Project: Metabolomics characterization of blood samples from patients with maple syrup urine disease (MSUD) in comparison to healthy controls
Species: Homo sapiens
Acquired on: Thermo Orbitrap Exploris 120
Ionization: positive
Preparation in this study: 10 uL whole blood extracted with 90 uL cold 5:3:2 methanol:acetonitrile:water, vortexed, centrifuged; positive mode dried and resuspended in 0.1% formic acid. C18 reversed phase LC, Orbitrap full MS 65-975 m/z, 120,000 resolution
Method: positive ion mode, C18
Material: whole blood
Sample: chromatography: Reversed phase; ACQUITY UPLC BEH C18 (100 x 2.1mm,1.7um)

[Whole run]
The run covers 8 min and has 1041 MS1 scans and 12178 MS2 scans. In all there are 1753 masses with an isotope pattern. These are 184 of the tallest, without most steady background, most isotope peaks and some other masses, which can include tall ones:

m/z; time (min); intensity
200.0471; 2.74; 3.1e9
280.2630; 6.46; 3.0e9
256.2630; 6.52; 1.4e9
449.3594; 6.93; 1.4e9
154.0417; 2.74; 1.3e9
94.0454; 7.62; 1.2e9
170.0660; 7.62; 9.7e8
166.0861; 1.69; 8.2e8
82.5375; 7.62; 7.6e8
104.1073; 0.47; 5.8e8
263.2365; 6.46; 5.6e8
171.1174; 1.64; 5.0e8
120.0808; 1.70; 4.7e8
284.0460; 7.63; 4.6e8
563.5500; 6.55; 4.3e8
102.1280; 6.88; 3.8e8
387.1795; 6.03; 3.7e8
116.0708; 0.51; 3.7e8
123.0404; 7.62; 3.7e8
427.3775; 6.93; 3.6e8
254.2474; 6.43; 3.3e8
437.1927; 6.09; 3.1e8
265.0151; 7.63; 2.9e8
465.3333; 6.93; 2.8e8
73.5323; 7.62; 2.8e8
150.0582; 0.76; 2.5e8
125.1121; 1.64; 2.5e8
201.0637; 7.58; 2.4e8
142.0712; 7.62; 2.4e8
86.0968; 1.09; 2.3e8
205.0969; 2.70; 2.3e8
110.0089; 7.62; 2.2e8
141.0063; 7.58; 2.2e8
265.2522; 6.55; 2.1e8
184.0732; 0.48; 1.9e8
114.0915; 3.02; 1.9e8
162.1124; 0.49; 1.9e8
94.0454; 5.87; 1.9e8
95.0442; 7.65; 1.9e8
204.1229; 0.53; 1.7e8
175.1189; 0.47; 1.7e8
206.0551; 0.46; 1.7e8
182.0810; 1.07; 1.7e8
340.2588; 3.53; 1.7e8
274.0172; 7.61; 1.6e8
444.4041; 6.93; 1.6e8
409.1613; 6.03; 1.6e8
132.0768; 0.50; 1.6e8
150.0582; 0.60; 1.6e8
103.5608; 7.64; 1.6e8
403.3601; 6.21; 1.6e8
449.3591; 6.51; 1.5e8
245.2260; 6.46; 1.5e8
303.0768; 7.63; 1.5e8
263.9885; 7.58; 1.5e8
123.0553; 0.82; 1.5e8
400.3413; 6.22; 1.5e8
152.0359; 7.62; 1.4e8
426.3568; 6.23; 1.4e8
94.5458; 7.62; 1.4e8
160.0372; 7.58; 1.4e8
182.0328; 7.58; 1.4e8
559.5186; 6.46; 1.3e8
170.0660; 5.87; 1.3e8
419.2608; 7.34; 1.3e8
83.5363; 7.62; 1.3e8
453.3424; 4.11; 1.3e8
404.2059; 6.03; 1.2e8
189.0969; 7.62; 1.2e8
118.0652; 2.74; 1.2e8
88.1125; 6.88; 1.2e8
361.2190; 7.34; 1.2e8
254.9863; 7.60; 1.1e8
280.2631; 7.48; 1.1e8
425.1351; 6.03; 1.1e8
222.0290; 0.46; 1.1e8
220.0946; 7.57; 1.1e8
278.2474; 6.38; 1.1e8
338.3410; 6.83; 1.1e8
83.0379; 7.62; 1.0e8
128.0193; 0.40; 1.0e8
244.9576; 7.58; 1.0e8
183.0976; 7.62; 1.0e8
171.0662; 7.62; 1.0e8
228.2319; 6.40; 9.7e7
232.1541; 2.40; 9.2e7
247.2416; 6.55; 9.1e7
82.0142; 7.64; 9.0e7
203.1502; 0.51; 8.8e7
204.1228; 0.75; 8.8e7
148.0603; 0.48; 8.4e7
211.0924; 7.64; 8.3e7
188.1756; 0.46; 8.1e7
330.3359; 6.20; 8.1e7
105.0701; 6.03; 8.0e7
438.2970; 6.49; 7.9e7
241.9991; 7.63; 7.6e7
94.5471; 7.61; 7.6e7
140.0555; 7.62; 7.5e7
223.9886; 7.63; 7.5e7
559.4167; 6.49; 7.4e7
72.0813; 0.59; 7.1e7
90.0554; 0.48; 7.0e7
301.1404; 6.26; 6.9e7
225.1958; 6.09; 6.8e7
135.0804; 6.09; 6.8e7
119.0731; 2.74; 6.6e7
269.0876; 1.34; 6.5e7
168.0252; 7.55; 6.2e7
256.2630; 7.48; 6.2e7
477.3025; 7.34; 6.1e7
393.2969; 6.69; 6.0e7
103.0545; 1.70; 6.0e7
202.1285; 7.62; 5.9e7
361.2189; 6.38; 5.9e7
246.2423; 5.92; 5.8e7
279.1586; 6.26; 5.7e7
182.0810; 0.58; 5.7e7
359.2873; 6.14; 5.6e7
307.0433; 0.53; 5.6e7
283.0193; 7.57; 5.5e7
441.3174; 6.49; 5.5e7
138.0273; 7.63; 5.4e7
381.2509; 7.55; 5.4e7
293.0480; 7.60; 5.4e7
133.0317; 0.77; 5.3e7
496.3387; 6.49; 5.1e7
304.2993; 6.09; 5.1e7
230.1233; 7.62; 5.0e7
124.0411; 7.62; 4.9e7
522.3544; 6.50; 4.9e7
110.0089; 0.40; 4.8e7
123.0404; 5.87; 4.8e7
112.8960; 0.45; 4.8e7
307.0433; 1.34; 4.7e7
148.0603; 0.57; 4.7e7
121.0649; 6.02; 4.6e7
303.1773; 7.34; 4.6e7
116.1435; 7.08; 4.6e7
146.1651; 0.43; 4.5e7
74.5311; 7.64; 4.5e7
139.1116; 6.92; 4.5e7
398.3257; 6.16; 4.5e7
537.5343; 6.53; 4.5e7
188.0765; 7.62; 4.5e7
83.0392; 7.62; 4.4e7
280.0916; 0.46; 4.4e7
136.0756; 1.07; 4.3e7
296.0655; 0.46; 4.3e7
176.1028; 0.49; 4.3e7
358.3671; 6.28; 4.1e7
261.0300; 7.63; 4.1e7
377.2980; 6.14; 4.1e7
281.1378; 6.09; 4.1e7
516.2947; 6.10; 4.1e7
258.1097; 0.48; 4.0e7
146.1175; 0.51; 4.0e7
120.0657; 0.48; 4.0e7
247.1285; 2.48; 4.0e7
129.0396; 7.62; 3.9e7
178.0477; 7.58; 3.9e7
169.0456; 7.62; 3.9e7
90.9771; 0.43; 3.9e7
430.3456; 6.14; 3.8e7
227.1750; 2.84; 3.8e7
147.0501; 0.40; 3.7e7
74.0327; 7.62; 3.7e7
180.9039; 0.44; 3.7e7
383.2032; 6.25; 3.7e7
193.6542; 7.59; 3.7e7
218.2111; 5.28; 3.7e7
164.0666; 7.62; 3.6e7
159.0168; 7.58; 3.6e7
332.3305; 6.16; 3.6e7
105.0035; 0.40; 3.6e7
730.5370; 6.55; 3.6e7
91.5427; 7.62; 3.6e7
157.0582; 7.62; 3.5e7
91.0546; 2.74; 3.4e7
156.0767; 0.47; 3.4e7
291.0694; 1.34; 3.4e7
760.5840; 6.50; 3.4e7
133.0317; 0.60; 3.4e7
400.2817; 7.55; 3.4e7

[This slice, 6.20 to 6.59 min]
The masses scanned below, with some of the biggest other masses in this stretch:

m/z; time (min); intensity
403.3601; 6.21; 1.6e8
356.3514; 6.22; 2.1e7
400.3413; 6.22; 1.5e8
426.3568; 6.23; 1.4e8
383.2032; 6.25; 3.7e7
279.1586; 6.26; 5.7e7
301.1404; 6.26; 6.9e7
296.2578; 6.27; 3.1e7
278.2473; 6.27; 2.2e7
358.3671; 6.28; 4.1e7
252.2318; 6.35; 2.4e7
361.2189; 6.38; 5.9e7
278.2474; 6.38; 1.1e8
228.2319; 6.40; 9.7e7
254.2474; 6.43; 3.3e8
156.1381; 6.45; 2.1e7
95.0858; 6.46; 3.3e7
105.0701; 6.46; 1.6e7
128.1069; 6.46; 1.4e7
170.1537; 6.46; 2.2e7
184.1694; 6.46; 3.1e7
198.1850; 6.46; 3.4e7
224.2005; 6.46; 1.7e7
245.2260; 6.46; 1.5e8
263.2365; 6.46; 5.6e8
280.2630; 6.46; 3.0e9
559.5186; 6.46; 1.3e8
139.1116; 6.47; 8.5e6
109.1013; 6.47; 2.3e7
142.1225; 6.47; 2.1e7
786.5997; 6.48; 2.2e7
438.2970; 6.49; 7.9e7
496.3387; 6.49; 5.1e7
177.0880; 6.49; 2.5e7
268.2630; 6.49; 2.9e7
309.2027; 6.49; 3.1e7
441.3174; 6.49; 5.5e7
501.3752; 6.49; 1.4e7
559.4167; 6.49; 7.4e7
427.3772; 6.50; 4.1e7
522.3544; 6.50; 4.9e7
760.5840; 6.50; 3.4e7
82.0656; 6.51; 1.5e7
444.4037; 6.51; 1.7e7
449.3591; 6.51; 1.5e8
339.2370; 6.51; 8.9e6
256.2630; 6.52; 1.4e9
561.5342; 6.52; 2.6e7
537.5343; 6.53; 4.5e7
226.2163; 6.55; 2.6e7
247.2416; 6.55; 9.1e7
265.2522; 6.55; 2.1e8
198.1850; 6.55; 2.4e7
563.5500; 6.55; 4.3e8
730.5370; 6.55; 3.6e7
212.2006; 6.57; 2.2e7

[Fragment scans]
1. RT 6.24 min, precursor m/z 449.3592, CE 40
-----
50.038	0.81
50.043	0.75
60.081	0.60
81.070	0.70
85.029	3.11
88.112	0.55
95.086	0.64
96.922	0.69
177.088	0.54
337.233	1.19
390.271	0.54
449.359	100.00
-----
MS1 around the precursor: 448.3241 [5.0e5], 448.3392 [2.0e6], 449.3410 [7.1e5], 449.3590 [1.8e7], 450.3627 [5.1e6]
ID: Ion formula probably C26H50NaO4+. This ion alone may not settle the call.

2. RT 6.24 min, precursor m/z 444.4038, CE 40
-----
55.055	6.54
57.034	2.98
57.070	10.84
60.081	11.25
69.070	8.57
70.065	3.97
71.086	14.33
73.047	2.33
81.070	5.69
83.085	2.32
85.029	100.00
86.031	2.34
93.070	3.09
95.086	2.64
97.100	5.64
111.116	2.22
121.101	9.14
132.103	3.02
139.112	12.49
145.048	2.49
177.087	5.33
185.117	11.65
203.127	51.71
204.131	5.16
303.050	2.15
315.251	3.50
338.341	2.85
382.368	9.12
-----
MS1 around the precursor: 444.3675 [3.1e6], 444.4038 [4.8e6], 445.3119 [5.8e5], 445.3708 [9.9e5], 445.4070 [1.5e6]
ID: Ion formula probably C26H54NO4+. Estimated probability 0.83. Likely class: Fatty Acyls. A better scan would help confirm this.
Structure candidates for C26H50O4 [M+NH4]+, most likely first: Dioctyl sebacate, CCCCCCCCOC(=O)CCCCCCCCC(=O)OCCCCCCCC (0.18); bis (2ethylhexyl) sebacate, CCCCC(CC)COC(=O)CCCCCCCCC(=O)OCC(CC)CCCC (0.04); bis(6-methylheptyl) decanedioate, CC(C)CCCCCOC(=O)CCCCCCCCC(=O)OCCCCCC(C)C (0.03); other (0.75)
Peaks: 55.055 C4H7+; 57.070 C4H9+; 69.070 C5H9+; 71.086 C5H11+; 81.070 C6H9+; 85.029 C4H5O2+; 97.100 C7H13+; 121.101 C9H13+; 139.112 C9H15O+; 185.117 C10H17O3+; 203.127 C10H19O4+; 382.368 C24H48NO2+ (C2H6O2 lost)

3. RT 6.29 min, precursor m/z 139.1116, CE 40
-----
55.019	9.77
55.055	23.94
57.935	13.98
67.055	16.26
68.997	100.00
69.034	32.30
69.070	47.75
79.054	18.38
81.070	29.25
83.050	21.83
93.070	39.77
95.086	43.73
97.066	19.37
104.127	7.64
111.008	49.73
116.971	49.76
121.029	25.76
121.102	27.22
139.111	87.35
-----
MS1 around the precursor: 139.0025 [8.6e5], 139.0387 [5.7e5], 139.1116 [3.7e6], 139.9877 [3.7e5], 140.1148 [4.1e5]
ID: Ion formula C9H15O+; adduct and structure open. May be an in-source fragment. Estimated probability 1.00.
Peaks: 55.019 C3H3O+ (C6H12 lost); 55.055 C4H7+ (C5H8O lost); 67.055 C5H7+ (C4H8O lost); 69.034 C4H5O+ (C5H10 lost); 69.070 C5H9+ (C4H6O lost); 79.054 C6H7+ (C3H8O lost); 81.070 C6H9+ (C3H6O lost); 83.050 C5H7O+ (C4H8 lost); 93.070 C7H9+ (C2H6O lost); 95.086 C7H11+ (C2H4O lost); 121.102 C9H13+ (H2O lost); 139.111 C9H15O+ (precursor)

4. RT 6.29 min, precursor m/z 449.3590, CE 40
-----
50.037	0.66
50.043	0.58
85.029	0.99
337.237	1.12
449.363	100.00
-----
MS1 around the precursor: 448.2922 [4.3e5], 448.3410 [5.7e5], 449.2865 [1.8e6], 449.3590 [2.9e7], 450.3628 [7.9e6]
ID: Ion formula probably C26H50NaO4+. A better scan would help confirm this.

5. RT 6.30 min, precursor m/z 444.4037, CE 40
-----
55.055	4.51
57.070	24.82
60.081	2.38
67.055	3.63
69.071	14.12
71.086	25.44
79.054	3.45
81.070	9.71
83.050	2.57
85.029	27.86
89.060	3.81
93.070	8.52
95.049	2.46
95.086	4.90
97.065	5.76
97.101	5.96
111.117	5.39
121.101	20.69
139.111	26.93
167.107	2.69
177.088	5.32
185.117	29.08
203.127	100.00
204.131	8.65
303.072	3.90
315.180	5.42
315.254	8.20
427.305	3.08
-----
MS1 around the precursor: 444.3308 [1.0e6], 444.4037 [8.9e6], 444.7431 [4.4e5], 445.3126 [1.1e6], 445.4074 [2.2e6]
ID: Likely formula C26H50O4 ([M+NH4]+, ion C26H54NO4+). Estimated probability 0.90. Likely class: Fatty Acyls.
Structure candidates for C26H50O4 [M+NH4]+, most likely first: bis (2ethylhexyl) sebacate, CCCCC(CC)COC(=O)CCCCCCCCC(=O)OCC(CC)CCCC (0.22); Dioctyl sebacate, CCCCCCCCOC(=O)CCCCCCCCC(=O)OCCCCCCCC (0.08); other (0.70)
Peaks: 55.055 C4H7+; 57.070 C4H9+; 69.071 C5H9+; 71.086 C5H11+; 81.070 C6H9+; 85.029 C4H5O2+; 93.070 C7H9+; 95.086 C7H11+; 97.065 C6H9O+; 97.101 C7H13+; 111.117 C8H15+; 121.101 C9H13+; 139.111 C9H15O+; 185.117 C10H17O3+; 203.127 C10H19O4+; 315.254 C18H35O4+ (C8H19N lost)

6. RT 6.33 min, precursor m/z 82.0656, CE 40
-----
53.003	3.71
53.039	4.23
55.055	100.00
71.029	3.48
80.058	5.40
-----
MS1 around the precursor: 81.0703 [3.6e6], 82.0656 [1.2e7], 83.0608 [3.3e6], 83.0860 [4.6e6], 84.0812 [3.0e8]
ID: Ion formula probably C5H8N+. Estimated probability 0.64.
Peaks: 53.039 C4H5+ (CH3N lost); 55.055 C4H7+ (HCN lost)

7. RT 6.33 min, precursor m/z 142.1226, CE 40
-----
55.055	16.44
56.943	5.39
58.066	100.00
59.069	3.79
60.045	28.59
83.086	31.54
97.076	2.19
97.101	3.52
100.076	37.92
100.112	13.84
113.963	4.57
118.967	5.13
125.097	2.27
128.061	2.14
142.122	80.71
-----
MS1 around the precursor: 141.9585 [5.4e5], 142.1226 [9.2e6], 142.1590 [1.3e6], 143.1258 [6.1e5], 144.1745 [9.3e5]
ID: Ion formula C8H16NO+; adduct and structure open. Estimated probability 0.99.
Peaks: 55.055 C4H7+ (C4H9NO lost); 58.066 C3H8N+ (C5H8O lost); 60.045 C2H6NO+ (C6H10 lost); 83.086 C6H11+ (C2H5NO lost); 100.076 C5H10NO+ (C3H6 lost); 100.112 C6H14N+ (C2H2O lost); 142.122 C8H16NO+ (precursor)

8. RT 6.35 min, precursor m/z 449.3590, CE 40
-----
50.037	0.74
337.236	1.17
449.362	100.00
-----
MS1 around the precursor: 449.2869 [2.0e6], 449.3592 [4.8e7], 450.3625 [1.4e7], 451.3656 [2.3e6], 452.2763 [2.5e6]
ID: Elutes with scan 5, and the two masses fit one molecule, C26H50O4, as [M+NH4]+ there and [M+Na]+ here. So this ion is probably C26H50NaO4+.
Structure candidates for C26H50O4 [M+Na]+, most likely first: bis (2ethylhexyl) sebacate, CCCCC(CC)COC(=O)CCCCCCCCC(=O)OCC(CC)CCCC (0.16); Dioctyl sebacate, CCCCCCCCOC(=O)CCCCCCCCC(=O)OCCCCCCCC (0.12); bis(6-methylheptyl) decanedioate, CC(C)CCCCCOC(=O)CCCCCCCCC(=O)OCCCCCC(C)C (0.07); other (0.65)
Peaks: 337.236 C18H34NaO4+ (C8H16 lost); 449.362 C26H50NaO4+ (precursor)

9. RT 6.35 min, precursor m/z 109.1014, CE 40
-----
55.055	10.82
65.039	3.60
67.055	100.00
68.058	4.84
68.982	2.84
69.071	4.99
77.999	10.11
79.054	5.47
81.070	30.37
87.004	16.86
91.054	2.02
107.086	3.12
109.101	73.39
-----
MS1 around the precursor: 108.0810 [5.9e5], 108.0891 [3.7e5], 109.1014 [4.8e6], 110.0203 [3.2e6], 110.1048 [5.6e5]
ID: Ion formula C8H13+; adduct and structure open. Estimated probability 1.00.
Peaks: 55.055 C4H7+ (C4H6 lost); 67.055 C5H7+ (C3H6 lost); 69.071 C5H9+ (C3H4 lost); 79.054 C6H7+ (C2H6 lost); 81.070 C6H9+ (C2H4 lost); 109.101 C8H13+ (precursor)

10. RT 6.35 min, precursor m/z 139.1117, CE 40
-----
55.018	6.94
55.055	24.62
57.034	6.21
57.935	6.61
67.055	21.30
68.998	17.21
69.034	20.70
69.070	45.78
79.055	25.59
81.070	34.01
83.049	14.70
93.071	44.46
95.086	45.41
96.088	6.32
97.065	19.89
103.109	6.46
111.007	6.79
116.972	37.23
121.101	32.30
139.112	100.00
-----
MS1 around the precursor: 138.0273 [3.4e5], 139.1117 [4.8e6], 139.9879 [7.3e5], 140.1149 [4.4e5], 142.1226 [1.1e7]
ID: Ion formula C9H15O+; adduct and structure open. May be an in-source fragment. Estimated probability 1.00.
Peaks: 55.018 C3H3O+ (C6H12 lost); 55.055 C4H7+ (C5H8O lost); 57.034 C3H5O+ (C6H10 lost); 67.055 C5H7+ (C4H8O lost); 69.034 C4H5O+ (C5H10 lost); 69.070 C5H9+ (C4H6O lost); 79.055 C6H7+ (C3H8O lost); 81.070 C6H9+ (C3H6O lost); 83.049 C5H7O+ (C4H8 lost); 93.071 C7H9+ (C2H6O lost); 95.086 C7H11+ (C2H4O lost); 97.065 C6H9O+ (C3H6 lost); 121.101 C9H13+ (H2O lost); 139.112 C9H15O+ (precursor)

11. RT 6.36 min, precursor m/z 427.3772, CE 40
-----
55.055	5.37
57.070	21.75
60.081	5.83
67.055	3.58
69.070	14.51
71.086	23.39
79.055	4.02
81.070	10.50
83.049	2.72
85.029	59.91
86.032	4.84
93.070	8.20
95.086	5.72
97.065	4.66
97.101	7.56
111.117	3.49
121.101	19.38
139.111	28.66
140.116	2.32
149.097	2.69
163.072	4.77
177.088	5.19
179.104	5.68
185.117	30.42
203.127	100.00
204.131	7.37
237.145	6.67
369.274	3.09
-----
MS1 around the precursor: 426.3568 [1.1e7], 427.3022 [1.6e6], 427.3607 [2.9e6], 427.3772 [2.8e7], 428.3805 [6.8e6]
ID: Likely formula C26H50O4 ([M+H]+, ion C26H51O4+). Estimated probability 0.98. Likely class: Fatty Acyls.
Structure candidates for C26H50O4 [M+H]+, most likely first: bis (2ethylhexyl) sebacate, CCCCC(CC)COC(=O)CCCCCCCCC(=O)OCC(CC)CCCC (0.11); Dioctyl sebacate, CCCCCCCCOC(=O)CCCCCCCCC(=O)OCCCCCCCC (0.08); other (0.81)
Peaks: 55.055 C4H7+; 57.070 C4H9+; 69.070 C5H9+; 71.086 C5H11+; 79.055 C6H7+; 81.070 C6H9+; 85.029 C4H5O2+; 93.070 C7H9+; 95.086 C7H11+; 97.065 C6H9O+; 97.101 C7H13+; 121.101 C9H13+; 139.111 C9H15O+; 185.117 C10H17O3+; 203.127 C10H19O4+

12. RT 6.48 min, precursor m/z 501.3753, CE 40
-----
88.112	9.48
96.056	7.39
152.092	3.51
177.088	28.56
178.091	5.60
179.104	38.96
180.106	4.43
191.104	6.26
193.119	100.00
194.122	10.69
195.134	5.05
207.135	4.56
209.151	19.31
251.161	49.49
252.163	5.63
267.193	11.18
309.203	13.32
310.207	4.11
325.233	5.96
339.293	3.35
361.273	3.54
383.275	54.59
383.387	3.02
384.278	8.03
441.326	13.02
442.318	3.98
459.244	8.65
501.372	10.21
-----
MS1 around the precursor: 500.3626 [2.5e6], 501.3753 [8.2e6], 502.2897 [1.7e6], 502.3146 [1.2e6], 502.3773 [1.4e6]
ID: Small ions: 96.056 C4H6N3+, 88.112 C5H14N+.

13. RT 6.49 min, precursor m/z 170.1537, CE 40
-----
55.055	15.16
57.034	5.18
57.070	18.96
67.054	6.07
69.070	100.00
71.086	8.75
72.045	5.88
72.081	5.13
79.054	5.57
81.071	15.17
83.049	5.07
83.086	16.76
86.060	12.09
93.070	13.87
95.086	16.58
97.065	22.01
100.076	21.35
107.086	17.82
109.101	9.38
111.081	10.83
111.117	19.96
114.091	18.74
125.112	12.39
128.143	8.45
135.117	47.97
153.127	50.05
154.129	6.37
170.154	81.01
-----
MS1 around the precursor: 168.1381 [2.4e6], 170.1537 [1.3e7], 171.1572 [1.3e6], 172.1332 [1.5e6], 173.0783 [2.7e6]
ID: Ion formula C10H20NO+; adduct and structure open. Estimated probability 1.00.
Peaks: 55.055 C4H7+ (C6H13NO lost); 57.034 C3H5O+ (C7H15N lost); 57.070 C4H9+ (C6H11NO lost); 67.054 C5H7+ (C5H13NO lost); 69.070 C5H9+ (C5H11NO lost); 71.086 C5H11+ (C5H9NO lost); 72.045 C3H6NO+ (C7H14 lost); 72.081 C4H10N+ (C6H10O lost); 79.054 C6H7+; 81.071 C6H9+ (C4H11NO lost); 83.049 C5H7O+ (C5H13N lost); 83.086 C6H11+ (C4H9NO lost); 86.060 C4H8NO+ (C6H12 lost); 93.070 C7H9+; 95.086 C7H11+ (C3H9NO lost); 97.065 C6H9O+ (C4H11N lost); 100.076 C5H10NO+ (C5H10 lost); 107.086 C8H11+; 109.101 C8H13+ (C2H7NO lost); 111.081 C7H11O+ (C3H9N lost); 111.117 C8H15+ (C2H5NO lost); 114.091 C6H12NO+ (C4H8 lost); 128.143 C8H18N+ (C2H2O lost); 135.117 C10H15+ (H2O + NH3 lost); 153.127 C10H17O+ (NH3 lost); 170.154 C10H20NO+ (precursor)

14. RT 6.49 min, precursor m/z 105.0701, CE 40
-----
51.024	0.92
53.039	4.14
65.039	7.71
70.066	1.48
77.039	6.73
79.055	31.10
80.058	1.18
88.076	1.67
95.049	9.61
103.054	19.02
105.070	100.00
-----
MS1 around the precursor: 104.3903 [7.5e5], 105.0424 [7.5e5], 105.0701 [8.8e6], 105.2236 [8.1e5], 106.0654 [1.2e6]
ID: Ion formula C8H9+; adduct and structure open. Estimated probability 1.00.
Peaks: 53.039 C4H5+ (C4H4 lost); 65.039 C5H5+ (C3H4 lost); 77.039 C6H5+ (C2H4 lost); 79.055 C6H7+ (C2H2 lost); 105.070 C8H9+ (precursor)

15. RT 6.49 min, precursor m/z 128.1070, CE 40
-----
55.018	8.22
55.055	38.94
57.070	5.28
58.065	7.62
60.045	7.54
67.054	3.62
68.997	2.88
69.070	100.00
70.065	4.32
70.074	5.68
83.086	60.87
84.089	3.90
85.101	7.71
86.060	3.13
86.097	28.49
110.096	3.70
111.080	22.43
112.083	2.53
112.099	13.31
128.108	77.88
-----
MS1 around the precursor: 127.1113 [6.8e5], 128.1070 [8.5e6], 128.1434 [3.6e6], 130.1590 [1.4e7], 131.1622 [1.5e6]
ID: Ion formula C7H14NO+; adduct and structure open. Estimated probability 1.00.
Peaks: 55.018 C3H3O+ (C4H11N lost); 55.055 C4H7+ (C3H7NO lost); 57.070 C4H9+ (C3H5NO lost); 58.065 C3H8N+ (C4H6O lost); 60.045 C2H6NO+ (C5H8 lost); 69.070 C5H9+ (C2H5NO lost); 70.065 C4H8N+ (C3H6O lost); 83.086 C6H11+ (CH3NO lost); 85.101 C6H13+ (HNCO lost); 86.097 C5H12N+ (C2H2O lost); 111.080 C7H11O+ (NH3 lost); 128.108 C7H14NO+ (precursor)

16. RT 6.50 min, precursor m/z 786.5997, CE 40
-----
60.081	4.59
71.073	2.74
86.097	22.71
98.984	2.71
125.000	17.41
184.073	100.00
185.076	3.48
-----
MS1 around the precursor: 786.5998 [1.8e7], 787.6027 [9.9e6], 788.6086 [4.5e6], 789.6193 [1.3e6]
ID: Level 3: PC 36:2 | C44H84NO8P | [M+H]+. Only the total of carbons and double bonds is known.
Peaks: 60.081 C3H10N+; 86.097 C5H12N+; 125.000 C2H6O4P+; 184.073 C5H15NO4P+

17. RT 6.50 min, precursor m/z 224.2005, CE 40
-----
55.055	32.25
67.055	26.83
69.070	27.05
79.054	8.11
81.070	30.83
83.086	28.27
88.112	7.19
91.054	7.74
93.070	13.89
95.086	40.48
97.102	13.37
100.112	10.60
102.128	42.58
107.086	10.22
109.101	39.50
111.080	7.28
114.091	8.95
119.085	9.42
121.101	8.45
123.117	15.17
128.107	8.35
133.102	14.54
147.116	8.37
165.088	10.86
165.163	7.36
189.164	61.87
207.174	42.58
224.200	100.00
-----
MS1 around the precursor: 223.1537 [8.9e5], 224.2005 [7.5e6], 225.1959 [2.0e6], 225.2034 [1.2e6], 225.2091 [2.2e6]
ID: Ion formula C14H26NO+; adduct and structure open. Estimated probability 0.98.
Peaks: 55.055 C4H7+ (C10H19NO lost); 67.055 C5H7+ (C9H19NO lost); 69.070 C5H9+ (C9H17NO lost); 79.054 C6H7+ (C8H19NO lost); 81.070 C6H9+ (C8H17NO lost); 83.086 C6H11+ (C8H15NO lost); 88.112 C5H14N+ (C9H12O lost); 91.054 C7H7+; 93.070 C7H9+ (C7H17NO lost); 95.086 C7H11+ (C7H15NO lost); 97.102 C7H13+ (C7H13NO lost); 100.112 C6H14N+ (C8H12O lost); 102.128 C6H16N+ (C8H10O lost); 107.086 C8H11+ (C6H15NO lost); 109.101 C8H13+ (C6H13NO lost); 111.080 C7H11O+ (C7H15N lost); 114.091 C6H12NO+ (C8H14 lost); 119.085 C9H11+; 121.101 C9H13+ (C5H13NO lost); 123.117 C9H15+ (C5H11NO lost); 128.107 C7H14NO+ (C7H12 lost); 147.116 C11H15+; 165.163 C12H21+ (C2H5NO lost); 189.164 C14H21+ (H2O + NH3 lost); 207.174 C14H23O+ (NH3 lost); 224.200 C14H26NO+ (precursor)

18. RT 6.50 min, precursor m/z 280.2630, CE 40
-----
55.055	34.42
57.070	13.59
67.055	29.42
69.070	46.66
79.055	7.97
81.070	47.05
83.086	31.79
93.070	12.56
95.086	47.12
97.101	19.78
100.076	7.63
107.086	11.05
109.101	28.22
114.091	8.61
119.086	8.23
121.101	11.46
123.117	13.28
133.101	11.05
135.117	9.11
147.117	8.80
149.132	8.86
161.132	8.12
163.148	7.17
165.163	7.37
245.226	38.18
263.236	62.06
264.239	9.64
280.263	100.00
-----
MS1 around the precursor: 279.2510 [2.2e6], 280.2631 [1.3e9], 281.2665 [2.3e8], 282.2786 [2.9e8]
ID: Ion formula C18H34NO+; adduct and structure open. Estimated probability 1.00. Likely class: Fatty Acyls.
Peaks: 55.055 C4H7+; 57.070 C4H9+; 67.055 C5H7+; 69.070 C5H9+; 79.055 C6H7+; 81.070 C6H9+ (C12H25NO lost); 83.086 C6H11+ (C12H23NO lost); 93.070 C7H9+ (C11H25NO lost); 95.086 C7H11+ (C11H23NO lost); 97.101 C7H13+ (C11H21NO lost); 100.076 C5H10NO+ (C13H24 lost); 107.086 C8H11+ (C10H23NO lost); 109.101 C8H13+ (C10H21NO lost); 114.091 C6H12NO+ (C12H22 lost); 119.086 C9H11+; 121.101 C9H13+ (C9H21NO lost); 123.117 C9H15+ (C9H19NO lost); 133.101 C10H13+; 135.117 C10H15+ (C8H19NO lost); 147.117 C11H15+; 149.132 C11H17+ (C7H17NO lost); 163.148 C12H19+ (C6H15NO lost); 165.163 C12H21+ (C6H13NO lost); 245.226 C18H29+ (H2O + NH3 lost); 263.236 C18H31O+ (NH3 lost); 280.263 C18H34NO+ (precursor)

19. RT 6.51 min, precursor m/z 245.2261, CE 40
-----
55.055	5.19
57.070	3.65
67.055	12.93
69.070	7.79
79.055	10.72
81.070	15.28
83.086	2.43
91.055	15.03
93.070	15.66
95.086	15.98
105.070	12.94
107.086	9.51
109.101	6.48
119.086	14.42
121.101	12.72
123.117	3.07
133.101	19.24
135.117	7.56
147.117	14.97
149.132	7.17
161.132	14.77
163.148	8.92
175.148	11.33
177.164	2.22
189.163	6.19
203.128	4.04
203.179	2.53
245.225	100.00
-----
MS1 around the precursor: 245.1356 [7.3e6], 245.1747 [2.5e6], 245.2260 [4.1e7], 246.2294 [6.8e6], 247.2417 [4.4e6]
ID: Comes out with scan 18, whose fragments include this mass, so it may be a piece formed before the scan. From this scan alone: Ion formula C18H29+; adduct and structure open. May be an in-source fragment. Estimated probability 1.00.
Peaks: 55.055 C4H7+ (C14H22 lost); 57.070 C4H9+ (C14H20 lost); 67.055 C5H7+ (C13H22 lost); 69.070 C5H9+ (C13H20 lost); 79.055 C6H7+ (C12H22 lost); 81.070 C6H9+ (C12H20 lost); 83.086 C6H11+ (C12H18 lost); 91.055 C7H7+ (C11H22 lost); 93.070 C7H9+ (C11H20 lost); 95.086 C7H11+ (C11H18 lost); 105.070 C8H9+ (C10H20 lost); 107.086 C8H11+ (C10H18 lost); 109.101 C8H13+ (C10H16 lost); 119.086 C9H11+ (C9H18 lost); 121.101 C9H13+ (C9H16 lost); 123.117 C9H15+ (C9H14 lost); 133.101 C10H13+ (C8H16 lost); 135.117 C10H15+ (C8H14 lost); 147.117 C11H15+ (C7H14 lost); 149.132 C11H17+ (C7H12 lost); 161.132 C12H17+ (C6H12 lost); 163.148 C12H19+ (C6H10 lost); 175.148 C13H19+ (C5H10 lost); 177.164 C13H21+ (C5H8 lost); 189.163 C14H21+ (C4H8 lost); 203.179 C15H23+ (C3H6 lost); 245.225 C18H29+ (precursor)

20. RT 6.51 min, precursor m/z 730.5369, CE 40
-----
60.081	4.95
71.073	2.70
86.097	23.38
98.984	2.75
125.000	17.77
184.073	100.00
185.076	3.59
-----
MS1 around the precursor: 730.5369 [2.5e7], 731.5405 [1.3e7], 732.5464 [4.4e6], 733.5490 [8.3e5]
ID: phosphatidylcholine; PC 32:2; C40H76NO8P; [M+H]+.
Peaks: 60.081 C3H10N+; 86.097 C5H12N+; 125.000 C2H6O4P+; 184.073 C5H15NO4P+

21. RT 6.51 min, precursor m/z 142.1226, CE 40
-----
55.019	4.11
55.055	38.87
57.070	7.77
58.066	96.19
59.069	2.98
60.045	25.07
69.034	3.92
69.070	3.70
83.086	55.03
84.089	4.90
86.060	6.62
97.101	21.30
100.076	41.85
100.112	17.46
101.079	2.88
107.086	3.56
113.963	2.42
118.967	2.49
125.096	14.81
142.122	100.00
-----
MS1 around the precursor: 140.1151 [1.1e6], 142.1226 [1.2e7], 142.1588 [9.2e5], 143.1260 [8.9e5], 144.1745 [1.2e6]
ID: Ion formula C8H16NO+; adduct and structure open. Estimated probability 0.99.
Peaks: 55.019 C3H3O+ (C5H13N lost); 55.055 C4H7+ (C4H9NO lost); 57.070 C4H9+ (C4H7NO lost); 58.066 C3H8N+ (C5H8O lost); 60.045 C2H6NO+ (C6H10 lost); 69.034 C4H5O+ (C4H11N lost); 83.086 C6H11+ (C2H5NO lost); 86.060 C4H8NO+ (C4H8 lost); 97.101 C7H13+ (CH3NO lost); 100.076 C5H10NO+ (C3H6 lost); 100.112 C6H14N+ (C2H2O lost); 125.096 C8H13O+ (NH3 lost); 142.122 C8H16NO+ (precursor)

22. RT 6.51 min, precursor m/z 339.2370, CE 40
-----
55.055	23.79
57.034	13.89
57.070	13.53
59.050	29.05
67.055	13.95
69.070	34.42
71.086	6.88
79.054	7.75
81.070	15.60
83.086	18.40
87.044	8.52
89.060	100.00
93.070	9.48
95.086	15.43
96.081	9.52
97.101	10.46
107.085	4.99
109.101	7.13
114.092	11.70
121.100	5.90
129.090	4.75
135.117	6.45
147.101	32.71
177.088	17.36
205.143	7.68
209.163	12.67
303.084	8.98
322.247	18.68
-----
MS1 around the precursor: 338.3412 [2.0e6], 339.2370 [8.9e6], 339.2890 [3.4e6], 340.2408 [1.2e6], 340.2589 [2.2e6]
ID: Likely formula C16H34O7 ([M+H]+, ion C16H35O7+). Estimated probability 0.98. Likely class: Organooxygen compounds.
Structure candidates for C16H34O7 [M+H]+, most likely first: CC(O)COC(C)COC(C)COC(C)COCCOCCO (0.09); CC(CO)OCC(C)OCC(C)OCC(C)OCCOCCO (in silico) (0.03); other (0.88)
Peaks: 55.055 C4H7+; 57.034 C3H5O+; 57.070 C4H9+; 59.050 C3H7O+; 67.055 C5H7+; 69.070 C5H9+; 71.086 C5H11+; 79.054 C6H7+; 81.070 C6H9+; 83.086 C6H11+; 87.044 C4H7O2+; 89.060 C4H9O2+; 93.070 C7H9+; 95.086 C7H11+; 97.101 C7H13+; 107.085 C8H11+; 109.101 C8H13+; 121.100 C9H13+; 129.090 C7H13O2+; 135.117 C10H15+; 147.101 C7H15O3+ (C9H20O4 lost)

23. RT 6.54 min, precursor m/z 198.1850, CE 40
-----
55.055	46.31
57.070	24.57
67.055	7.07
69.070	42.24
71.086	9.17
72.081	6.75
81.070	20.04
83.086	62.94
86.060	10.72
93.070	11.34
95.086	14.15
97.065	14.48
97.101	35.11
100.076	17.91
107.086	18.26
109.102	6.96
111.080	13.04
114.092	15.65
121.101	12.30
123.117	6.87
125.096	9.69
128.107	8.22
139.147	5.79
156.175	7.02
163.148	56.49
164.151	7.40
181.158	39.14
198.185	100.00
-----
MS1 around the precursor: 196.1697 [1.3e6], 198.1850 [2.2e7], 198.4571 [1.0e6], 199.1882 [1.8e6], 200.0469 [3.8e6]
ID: [M+H]+ of C12H23NO, probably Azacyclotridecan-2-one, O=C1CCCCCCCCCCCN1. Estimated probability 0.73.
Structure candidates for C12H23NO [M+H]+, most likely first: Azacyclotridecan-2-one, O=C1CCCCCCCCCCCN1 (0.73); other (0.27)
Peaks: 55.055 C4H7+ (C8H17NO lost); 57.070 C4H9+ (C8H15NO lost); 67.055 C5H7+ (C7H17NO lost); 69.070 C5H9+ (C7H15NO lost); 71.086 C5H11+ (C7H13NO lost); 72.081 C4H10N+ (C8H14O lost); 81.070 C6H9+ (C6H15NO lost); 83.086 C6H11+ (C6H13NO lost); 86.060 C4H8NO+ (C8H16 lost); 93.070 C7H9+; 95.086 C7H11+ (C5H13NO lost); 97.065 C6H9O+ (C6H15N lost); 97.101 C7H13+ (C5H11NO lost); 100.076 C5H10NO+ (C7H14 lost); 107.086 C8H11+; 109.102 C8H13+ (C4H11NO lost); 111.080 C7H11O+ (C5H13N lost); 114.092 C6H12NO+ (C6H12 lost); 121.101 C9H13+; 123.117 C9H15+ (C3H9NO lost); 125.096 C8H13O+ (C4H11N lost); 128.107 C7H14NO+ (C5H10 lost); 139.147 C10H19+ (C2H5NO lost); 156.175 C10H22N+ (C2H2O lost); 163.148 C12H19+ (H2O + NH3 lost); 181.158 C12H21O+ (NH3 lost); 198.185 C12H24NO+ (precursor)

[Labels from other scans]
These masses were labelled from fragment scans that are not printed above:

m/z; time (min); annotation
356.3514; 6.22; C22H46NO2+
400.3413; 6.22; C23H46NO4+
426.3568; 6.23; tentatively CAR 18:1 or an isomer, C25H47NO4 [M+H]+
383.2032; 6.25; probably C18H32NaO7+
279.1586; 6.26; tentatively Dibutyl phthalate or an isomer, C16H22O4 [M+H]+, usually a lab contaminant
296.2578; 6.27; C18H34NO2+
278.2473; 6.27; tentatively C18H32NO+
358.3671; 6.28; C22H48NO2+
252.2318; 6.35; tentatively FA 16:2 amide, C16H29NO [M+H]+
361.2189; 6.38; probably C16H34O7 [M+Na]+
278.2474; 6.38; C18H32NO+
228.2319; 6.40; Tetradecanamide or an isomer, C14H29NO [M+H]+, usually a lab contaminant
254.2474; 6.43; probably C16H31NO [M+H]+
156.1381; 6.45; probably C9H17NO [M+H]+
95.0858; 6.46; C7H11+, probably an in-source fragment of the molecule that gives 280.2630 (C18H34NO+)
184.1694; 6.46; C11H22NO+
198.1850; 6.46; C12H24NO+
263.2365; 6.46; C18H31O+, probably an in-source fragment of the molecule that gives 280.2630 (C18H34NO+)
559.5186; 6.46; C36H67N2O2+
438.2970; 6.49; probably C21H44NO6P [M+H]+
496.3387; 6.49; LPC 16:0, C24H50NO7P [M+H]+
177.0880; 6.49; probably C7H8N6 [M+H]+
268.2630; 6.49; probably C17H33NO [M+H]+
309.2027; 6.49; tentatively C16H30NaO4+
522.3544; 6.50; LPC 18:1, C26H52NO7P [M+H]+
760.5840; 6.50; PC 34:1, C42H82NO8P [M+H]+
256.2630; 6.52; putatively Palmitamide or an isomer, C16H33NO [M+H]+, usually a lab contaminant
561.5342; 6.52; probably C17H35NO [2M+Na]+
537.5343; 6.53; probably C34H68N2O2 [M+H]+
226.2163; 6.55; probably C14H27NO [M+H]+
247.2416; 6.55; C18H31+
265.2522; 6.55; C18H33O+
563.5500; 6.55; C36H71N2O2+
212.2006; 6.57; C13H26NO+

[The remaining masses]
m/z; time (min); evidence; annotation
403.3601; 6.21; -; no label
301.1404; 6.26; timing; probably [M+Na]+ of the molecule that gives 279.1586 (tentatively Dibutyl phthalate or an isomer), usually a lab contaminant
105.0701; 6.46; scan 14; C8H9+
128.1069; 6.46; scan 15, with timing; C7H14NO+, probably an in-source fragment of the molecule that gives 224.2005 (C14H26NO+)
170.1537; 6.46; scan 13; C10H20NO+
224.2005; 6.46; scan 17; C14H26NO+
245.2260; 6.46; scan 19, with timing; C18H29+, probably an in-source fragment of the molecule that gives 280.2630 (C18H34NO+)
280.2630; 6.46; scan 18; C18H34NO+
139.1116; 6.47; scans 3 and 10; C9H15O+
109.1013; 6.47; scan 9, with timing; C8H13+, probably an in-source fragment of the molecule that gives 280.2630 (C18H34NO+)
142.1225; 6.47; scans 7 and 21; C8H16NO+
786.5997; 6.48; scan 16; PC 36:2, C44H84NO8P [M+H]+
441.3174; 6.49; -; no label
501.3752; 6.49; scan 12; no label
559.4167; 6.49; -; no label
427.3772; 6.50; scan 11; probably C26H50O4 [M+H]+
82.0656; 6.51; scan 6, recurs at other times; tentatively C5H8N+ (perhaps background, or a peak's tail)
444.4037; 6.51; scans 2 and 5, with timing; probably [M+NH4]+ of the molecule that gives 449.3591 (C26H50O4)
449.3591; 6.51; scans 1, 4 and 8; probably C26H50O4 [M+Na]+
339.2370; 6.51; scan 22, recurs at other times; probably C16H34O7 [M+H]+ (perhaps background, or a peak's tail)
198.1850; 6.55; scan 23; likely Azacyclotridecan-2-one, C12H23NO [M+H]+, usually a lab contaminant
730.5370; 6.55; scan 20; PC 32:2, C40H76NO8P [M+H]+

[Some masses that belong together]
- At 6.26 min, 2 masses probably come from one molecule, tentatively Dibutyl phthalate or an isomer (C16H22O4), usually a lab contaminant: 279.1586 [M+H]+ and 301.1404 [M+Na]+.
- At 6.51 min, 2 masses probably come from one molecule, C26H50O4: 449.3591 [M+Na]+ and 444.4037 [M+NH4]+.